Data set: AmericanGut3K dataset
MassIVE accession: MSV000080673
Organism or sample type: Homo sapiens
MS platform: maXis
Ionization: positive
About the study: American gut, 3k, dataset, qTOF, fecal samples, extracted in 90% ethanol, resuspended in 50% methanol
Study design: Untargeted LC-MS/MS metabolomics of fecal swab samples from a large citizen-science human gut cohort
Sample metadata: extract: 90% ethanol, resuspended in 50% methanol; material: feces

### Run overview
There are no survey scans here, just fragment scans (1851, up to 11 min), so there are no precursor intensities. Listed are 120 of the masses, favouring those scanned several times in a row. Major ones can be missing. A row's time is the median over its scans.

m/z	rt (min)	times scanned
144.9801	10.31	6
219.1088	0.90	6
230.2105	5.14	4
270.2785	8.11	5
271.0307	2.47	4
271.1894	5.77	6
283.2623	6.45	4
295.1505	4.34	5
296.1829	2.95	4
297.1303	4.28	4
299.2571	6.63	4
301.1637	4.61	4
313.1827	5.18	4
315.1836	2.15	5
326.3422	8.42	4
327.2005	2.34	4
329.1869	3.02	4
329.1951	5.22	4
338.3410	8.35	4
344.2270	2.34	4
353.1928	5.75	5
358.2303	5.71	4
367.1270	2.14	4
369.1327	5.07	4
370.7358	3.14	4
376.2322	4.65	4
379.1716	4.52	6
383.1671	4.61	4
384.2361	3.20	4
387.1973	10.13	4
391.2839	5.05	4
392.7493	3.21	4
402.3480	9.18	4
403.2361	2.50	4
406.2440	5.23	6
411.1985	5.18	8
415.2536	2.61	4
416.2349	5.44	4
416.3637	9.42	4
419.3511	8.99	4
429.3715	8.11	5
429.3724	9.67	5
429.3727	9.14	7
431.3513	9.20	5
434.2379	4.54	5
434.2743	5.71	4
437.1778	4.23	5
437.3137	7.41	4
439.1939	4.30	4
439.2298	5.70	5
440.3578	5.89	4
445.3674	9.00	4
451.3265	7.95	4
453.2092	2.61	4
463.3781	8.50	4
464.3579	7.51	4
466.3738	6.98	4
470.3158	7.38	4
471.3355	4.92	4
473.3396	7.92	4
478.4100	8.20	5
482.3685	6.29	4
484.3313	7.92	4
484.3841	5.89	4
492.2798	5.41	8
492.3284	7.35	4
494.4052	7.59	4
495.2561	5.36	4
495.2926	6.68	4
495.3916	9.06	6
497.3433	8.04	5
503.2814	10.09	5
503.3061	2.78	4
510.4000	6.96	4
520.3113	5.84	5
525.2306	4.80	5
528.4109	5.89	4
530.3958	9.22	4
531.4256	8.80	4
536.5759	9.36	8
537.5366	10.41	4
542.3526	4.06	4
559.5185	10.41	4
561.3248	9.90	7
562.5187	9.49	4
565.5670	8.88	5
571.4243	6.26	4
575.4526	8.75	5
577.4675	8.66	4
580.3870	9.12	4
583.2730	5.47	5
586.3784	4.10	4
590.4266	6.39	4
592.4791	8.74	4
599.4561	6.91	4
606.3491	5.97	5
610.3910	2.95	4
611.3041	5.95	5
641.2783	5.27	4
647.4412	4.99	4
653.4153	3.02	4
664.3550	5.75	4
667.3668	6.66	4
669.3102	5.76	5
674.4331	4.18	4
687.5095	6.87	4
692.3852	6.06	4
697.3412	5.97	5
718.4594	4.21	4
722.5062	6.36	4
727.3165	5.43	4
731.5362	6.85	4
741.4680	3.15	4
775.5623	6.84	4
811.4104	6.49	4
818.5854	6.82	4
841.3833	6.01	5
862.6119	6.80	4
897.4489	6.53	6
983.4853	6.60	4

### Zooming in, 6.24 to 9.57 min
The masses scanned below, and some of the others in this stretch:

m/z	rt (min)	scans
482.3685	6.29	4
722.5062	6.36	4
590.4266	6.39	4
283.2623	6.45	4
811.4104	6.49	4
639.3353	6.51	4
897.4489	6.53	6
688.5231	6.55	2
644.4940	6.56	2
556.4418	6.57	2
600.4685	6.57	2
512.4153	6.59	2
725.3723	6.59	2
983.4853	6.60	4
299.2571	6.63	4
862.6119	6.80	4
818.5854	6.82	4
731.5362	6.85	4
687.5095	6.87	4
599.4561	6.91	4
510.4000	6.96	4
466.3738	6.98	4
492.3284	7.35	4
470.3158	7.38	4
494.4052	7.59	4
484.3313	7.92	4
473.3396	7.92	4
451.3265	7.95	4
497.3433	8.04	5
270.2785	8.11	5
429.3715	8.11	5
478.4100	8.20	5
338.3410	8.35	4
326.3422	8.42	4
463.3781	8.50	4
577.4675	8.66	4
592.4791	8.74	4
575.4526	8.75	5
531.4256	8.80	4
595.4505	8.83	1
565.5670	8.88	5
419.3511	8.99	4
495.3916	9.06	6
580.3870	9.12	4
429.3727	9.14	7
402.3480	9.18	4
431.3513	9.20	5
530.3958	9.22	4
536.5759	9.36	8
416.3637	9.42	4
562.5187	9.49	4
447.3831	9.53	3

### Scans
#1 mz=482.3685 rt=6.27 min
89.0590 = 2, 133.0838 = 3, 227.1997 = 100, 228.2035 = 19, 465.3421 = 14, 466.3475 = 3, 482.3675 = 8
Assigned product ions: 465.3421 C24H49O8+, 227.1997 C14H27O2+. Likely CCCCCCCCCCCC(=O)OCCOCCOCCOCCOCCOCCO or a close isomer (C24H48O8, [M+NH4]+). Likely class: Fatty Acyls.

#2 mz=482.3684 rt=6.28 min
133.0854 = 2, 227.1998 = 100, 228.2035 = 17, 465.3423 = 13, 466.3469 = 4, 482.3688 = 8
Fragments: 465.3423 C24H49O8+, 227.1998 C14H27O2+. Likely CCCCCCCCCCCC(=O)OCCOCCOCCOCCOCCOCCO or a close isomer (C24H48O8, [M+NH4]+). Likely class: Fatty Acyls.

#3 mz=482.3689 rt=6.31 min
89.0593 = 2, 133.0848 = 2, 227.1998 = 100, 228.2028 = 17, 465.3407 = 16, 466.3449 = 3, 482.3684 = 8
Fragment formulas: 465.3407 C24H49O8+, 227.1998 C14H27O2+. Likely CCCCCCCCCCCC(=O)OCCOCCOCCOCCOCCOCCO or a close isomer (C24H48O8, [M+NH4]+).

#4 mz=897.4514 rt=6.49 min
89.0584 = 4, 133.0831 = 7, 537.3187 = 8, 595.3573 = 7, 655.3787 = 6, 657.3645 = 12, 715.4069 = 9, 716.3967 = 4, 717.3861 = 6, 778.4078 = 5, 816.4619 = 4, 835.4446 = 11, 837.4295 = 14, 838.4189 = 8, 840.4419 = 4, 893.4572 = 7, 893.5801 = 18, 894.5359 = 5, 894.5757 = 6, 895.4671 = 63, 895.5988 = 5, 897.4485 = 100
Best ion formula, uncertain: C43H70NaO18+. This scan alone may not settle the call.

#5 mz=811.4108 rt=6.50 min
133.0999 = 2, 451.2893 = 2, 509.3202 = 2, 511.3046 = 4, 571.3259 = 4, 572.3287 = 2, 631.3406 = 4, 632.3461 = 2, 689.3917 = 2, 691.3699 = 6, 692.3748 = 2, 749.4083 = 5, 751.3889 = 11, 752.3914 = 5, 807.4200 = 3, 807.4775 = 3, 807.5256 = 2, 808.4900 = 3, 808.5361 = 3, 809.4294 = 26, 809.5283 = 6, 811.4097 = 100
Best ion formula, uncertain: C39H64NaO16+. This scan alone may not settle the call.

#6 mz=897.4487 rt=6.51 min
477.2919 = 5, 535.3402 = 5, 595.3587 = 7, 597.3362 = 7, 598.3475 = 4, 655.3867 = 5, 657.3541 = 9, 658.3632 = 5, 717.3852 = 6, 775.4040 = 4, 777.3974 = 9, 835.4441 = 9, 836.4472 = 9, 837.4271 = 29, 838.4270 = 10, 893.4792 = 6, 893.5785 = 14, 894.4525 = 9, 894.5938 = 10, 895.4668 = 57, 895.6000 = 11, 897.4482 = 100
Fragments: 835.4441 C42H68NaO15+, 777.3974 C39H62NaO14+, 775.4040 C36H64NaO16+, 597.3362 C33H50NaO8+, 595.3587 C34H52NaO7+, 535.3402 C32H48NaO5+. Best ion formula, uncertain: C43H70NaO18+.

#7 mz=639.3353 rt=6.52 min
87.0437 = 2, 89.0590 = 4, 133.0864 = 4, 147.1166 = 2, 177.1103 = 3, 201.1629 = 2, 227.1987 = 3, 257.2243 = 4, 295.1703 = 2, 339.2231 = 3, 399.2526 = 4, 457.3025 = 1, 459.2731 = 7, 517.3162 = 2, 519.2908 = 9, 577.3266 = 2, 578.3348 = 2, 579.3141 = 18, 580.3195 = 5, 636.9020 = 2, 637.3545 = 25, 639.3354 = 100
Best ion formula, uncertain: C31H52NaO12+. This scan alone may not settle the call.

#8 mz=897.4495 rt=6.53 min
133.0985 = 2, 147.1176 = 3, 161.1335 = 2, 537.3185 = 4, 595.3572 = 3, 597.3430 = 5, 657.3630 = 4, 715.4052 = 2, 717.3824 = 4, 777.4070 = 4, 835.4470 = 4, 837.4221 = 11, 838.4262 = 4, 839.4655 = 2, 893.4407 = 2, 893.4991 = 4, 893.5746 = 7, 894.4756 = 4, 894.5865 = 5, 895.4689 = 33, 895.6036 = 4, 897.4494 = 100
Best ion formula, uncertain: C43H70NaO18+. This scan alone may not settle the call.

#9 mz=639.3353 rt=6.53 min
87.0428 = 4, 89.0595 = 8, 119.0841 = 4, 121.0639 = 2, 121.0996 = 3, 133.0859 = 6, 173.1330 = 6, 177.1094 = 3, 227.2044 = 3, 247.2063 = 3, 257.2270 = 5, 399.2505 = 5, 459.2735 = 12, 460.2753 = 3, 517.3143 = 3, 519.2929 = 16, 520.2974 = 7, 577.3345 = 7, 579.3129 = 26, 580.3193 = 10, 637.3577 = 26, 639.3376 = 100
Best ion formula, uncertain: C31H52NaO12+. This scan alone may not settle the call.

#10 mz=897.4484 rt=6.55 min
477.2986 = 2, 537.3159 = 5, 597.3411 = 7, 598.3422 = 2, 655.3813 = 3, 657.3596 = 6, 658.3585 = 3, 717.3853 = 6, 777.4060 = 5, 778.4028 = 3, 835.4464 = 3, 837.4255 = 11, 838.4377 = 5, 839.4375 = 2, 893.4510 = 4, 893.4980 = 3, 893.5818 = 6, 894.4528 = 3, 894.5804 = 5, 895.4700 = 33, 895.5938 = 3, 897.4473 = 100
Best ion formula, uncertain: C43H70NaO18+. This scan alone may not settle the call.

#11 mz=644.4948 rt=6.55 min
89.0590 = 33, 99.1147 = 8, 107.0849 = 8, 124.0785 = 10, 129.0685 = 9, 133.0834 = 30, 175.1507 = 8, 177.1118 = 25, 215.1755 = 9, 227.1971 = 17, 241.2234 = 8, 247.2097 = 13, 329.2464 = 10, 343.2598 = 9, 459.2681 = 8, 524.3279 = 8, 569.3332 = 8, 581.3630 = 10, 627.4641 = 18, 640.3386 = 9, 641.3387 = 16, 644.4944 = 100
Peaks explained: 627.4641 C32H67O11+, 329.2464 C22H33O2+, 107.0849 C8H11+, 89.0590 C4H9O2+. Best ion formula, uncertain: C32H70NO11+.

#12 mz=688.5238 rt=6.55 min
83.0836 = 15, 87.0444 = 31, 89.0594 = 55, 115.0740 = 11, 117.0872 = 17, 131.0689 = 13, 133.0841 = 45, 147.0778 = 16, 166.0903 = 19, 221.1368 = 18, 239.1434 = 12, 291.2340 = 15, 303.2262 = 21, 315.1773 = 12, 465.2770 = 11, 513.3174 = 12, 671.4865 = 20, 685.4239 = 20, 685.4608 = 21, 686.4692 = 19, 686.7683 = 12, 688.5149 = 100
The ion is C34H74NO12+. This scan alone may not settle the call.

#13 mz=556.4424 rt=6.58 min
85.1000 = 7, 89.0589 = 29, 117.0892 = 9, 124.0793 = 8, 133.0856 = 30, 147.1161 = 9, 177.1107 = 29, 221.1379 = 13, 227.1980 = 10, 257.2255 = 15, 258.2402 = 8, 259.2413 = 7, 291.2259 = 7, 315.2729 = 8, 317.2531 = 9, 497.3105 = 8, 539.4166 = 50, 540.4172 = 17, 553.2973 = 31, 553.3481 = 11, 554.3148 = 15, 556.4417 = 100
Assigned product ions: 539.4166 C28H59O9+, 257.2255 C19H29+, 221.1379 C10H21O5+, 147.1161 C11H15+, 133.0856 C6H13O3+, 89.0589 C4H9O2+. Likely formula C28H58O9 ([M+NH4]+, ion C28H62NO9+).
Structure candidates for C28H58O9 [M+NH4]+, most likely first:
  Octaethylene glycol monododecyl ether, CCCCCCCCCCCCOCCOCCOCCOCCOCCOCCOCCOCCO: 50%
  other: 50%

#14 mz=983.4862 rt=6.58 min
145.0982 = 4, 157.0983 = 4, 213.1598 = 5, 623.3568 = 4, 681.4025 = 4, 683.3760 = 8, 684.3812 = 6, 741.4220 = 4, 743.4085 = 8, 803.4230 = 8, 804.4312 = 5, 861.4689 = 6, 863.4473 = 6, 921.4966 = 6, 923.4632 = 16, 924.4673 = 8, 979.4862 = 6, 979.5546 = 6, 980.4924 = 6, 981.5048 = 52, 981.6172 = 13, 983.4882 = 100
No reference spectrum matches. No formula scored well. Losses from the precursor: C2H4O2 to 923.4632, C6H12O6 to 803.4230.

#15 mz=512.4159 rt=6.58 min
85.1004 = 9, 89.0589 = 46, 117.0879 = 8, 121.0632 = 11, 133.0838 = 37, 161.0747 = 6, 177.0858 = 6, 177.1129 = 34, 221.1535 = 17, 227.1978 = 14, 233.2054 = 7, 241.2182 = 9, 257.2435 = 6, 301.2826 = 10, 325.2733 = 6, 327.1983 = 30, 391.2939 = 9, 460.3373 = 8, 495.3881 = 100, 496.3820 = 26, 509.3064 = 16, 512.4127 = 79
Best ion formula, uncertain: C26H58NO8+. This scan alone may not settle the call.

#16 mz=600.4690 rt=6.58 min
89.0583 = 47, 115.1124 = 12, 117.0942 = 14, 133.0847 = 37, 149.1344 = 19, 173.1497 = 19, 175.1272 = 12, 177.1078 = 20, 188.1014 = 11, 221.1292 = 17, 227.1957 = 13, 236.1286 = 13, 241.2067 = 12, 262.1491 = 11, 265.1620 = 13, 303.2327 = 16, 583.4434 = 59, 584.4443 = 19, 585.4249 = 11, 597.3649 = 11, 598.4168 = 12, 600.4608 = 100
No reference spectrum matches. No formula scored well. Losses from the precursor: NH3 to 583.4434. Fragments with one fitting formula: 115.1124 C7H15O+.

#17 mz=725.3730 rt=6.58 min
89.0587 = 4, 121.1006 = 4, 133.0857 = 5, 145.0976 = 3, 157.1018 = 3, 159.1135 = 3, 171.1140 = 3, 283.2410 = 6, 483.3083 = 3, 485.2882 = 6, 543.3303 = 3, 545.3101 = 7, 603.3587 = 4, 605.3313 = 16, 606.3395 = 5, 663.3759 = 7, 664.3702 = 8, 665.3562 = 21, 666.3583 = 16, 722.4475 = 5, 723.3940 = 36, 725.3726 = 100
Best ion formula, uncertain: C35H58NaO14+. This scan alone may not settle the call.

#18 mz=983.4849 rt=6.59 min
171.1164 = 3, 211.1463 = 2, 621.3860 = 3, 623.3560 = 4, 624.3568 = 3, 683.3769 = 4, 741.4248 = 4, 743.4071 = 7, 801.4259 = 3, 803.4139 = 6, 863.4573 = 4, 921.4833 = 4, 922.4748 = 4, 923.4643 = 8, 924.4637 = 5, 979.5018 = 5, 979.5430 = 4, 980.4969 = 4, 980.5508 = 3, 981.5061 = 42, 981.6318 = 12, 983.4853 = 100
Best ion formula, uncertain: C47H76NaO20+. This scan alone may not settle the call.

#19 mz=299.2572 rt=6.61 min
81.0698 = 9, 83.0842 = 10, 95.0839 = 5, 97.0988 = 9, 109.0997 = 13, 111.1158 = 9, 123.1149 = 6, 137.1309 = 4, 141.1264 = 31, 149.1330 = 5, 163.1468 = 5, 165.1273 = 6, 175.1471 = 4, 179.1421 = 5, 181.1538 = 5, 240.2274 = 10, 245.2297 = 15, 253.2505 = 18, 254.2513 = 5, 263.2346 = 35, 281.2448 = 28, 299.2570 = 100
The ion is C18H35O3+. This scan alone may not settle the call.

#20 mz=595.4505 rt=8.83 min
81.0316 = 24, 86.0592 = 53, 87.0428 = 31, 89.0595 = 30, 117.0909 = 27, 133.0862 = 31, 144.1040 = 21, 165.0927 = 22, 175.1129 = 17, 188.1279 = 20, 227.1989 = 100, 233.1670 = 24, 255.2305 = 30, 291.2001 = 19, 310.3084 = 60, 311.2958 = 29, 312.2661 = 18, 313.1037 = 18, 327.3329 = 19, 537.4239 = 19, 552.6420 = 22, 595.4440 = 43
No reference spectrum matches. No formula scored well. Fragments with one fitting formula: 133.0862 C6H13O3+, 89.0595 C4H9O2+, 86.0592 C4H8NO+.

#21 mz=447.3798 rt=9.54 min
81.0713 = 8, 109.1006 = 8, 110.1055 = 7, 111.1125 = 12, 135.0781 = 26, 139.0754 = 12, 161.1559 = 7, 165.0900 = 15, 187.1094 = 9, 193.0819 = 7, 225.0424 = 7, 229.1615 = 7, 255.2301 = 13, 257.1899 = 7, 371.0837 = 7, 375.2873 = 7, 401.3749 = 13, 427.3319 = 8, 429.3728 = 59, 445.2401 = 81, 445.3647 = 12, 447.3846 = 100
The ion is C29H51O3+. This scan alone may not settle the call.

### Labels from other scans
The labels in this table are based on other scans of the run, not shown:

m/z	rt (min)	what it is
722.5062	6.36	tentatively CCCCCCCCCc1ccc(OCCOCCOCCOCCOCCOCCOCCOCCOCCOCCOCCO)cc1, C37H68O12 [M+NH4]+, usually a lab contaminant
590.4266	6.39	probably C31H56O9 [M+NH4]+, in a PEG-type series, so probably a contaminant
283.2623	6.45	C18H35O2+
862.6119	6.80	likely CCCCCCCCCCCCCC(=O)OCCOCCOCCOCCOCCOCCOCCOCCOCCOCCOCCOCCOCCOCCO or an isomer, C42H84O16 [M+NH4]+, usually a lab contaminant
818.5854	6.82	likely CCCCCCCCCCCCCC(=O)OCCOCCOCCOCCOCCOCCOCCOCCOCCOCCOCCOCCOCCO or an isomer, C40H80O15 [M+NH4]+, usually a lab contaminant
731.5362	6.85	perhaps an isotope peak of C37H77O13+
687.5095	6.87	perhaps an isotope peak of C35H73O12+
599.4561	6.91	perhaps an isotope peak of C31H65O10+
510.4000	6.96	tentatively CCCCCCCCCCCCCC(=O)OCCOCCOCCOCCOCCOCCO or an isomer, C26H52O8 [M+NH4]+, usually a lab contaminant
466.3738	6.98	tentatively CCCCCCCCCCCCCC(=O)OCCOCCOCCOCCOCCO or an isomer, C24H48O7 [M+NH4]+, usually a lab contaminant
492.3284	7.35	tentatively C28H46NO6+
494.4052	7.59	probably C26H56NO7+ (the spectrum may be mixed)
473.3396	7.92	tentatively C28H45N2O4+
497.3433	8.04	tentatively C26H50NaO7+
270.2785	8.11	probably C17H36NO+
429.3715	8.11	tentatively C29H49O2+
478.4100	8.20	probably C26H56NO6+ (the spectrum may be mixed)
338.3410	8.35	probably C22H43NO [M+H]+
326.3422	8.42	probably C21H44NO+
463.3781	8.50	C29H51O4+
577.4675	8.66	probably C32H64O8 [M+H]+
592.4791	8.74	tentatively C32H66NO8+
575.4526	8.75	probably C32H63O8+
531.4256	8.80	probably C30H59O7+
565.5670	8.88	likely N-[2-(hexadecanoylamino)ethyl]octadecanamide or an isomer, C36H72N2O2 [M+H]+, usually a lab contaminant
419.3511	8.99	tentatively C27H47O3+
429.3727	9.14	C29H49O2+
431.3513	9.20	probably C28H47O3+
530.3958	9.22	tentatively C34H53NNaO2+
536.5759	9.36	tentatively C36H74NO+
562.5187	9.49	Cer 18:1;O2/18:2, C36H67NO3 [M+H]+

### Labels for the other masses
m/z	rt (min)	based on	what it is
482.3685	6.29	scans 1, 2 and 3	likely CCCCCCCCCCCC(=O)OCCOCCOCCOCCOCCOCCO or an isomer, C24H48O8 [M+NH4]+, usually a lab contaminant
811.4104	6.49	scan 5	tentatively C39H64NaO16+
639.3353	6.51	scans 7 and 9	tentatively C31H52NaO12+
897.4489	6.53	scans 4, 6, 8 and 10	tentatively C43H70NaO18+
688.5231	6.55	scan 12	probably C34H74NO12+, in a PEG-type series, so probably a contaminant
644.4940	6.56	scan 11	tentatively C32H70NO11+, in a PEG-type series, so probably a contaminant
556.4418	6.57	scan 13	probably C28H58O9 [M+NH4]+, in a PEG-type series, so probably a contaminant
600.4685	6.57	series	probably a PEG-type polymer or detergent, one of a series 44.026 Da apart in neutral mass
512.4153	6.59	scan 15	tentatively C26H58NO8+, in a PEG-type series, so probably a contaminant
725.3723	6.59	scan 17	tentatively C35H58NaO14+
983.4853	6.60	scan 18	tentatively C47H76NaO20+
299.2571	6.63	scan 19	probably C18H35O3+
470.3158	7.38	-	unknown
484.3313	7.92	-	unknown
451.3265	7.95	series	probably a PEG-type polymer or detergent, one of a series 44.026 Da apart in neutral mass
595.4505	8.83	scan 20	unknown
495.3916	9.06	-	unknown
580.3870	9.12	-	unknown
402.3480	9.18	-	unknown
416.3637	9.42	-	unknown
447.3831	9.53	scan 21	probably C29H51O3+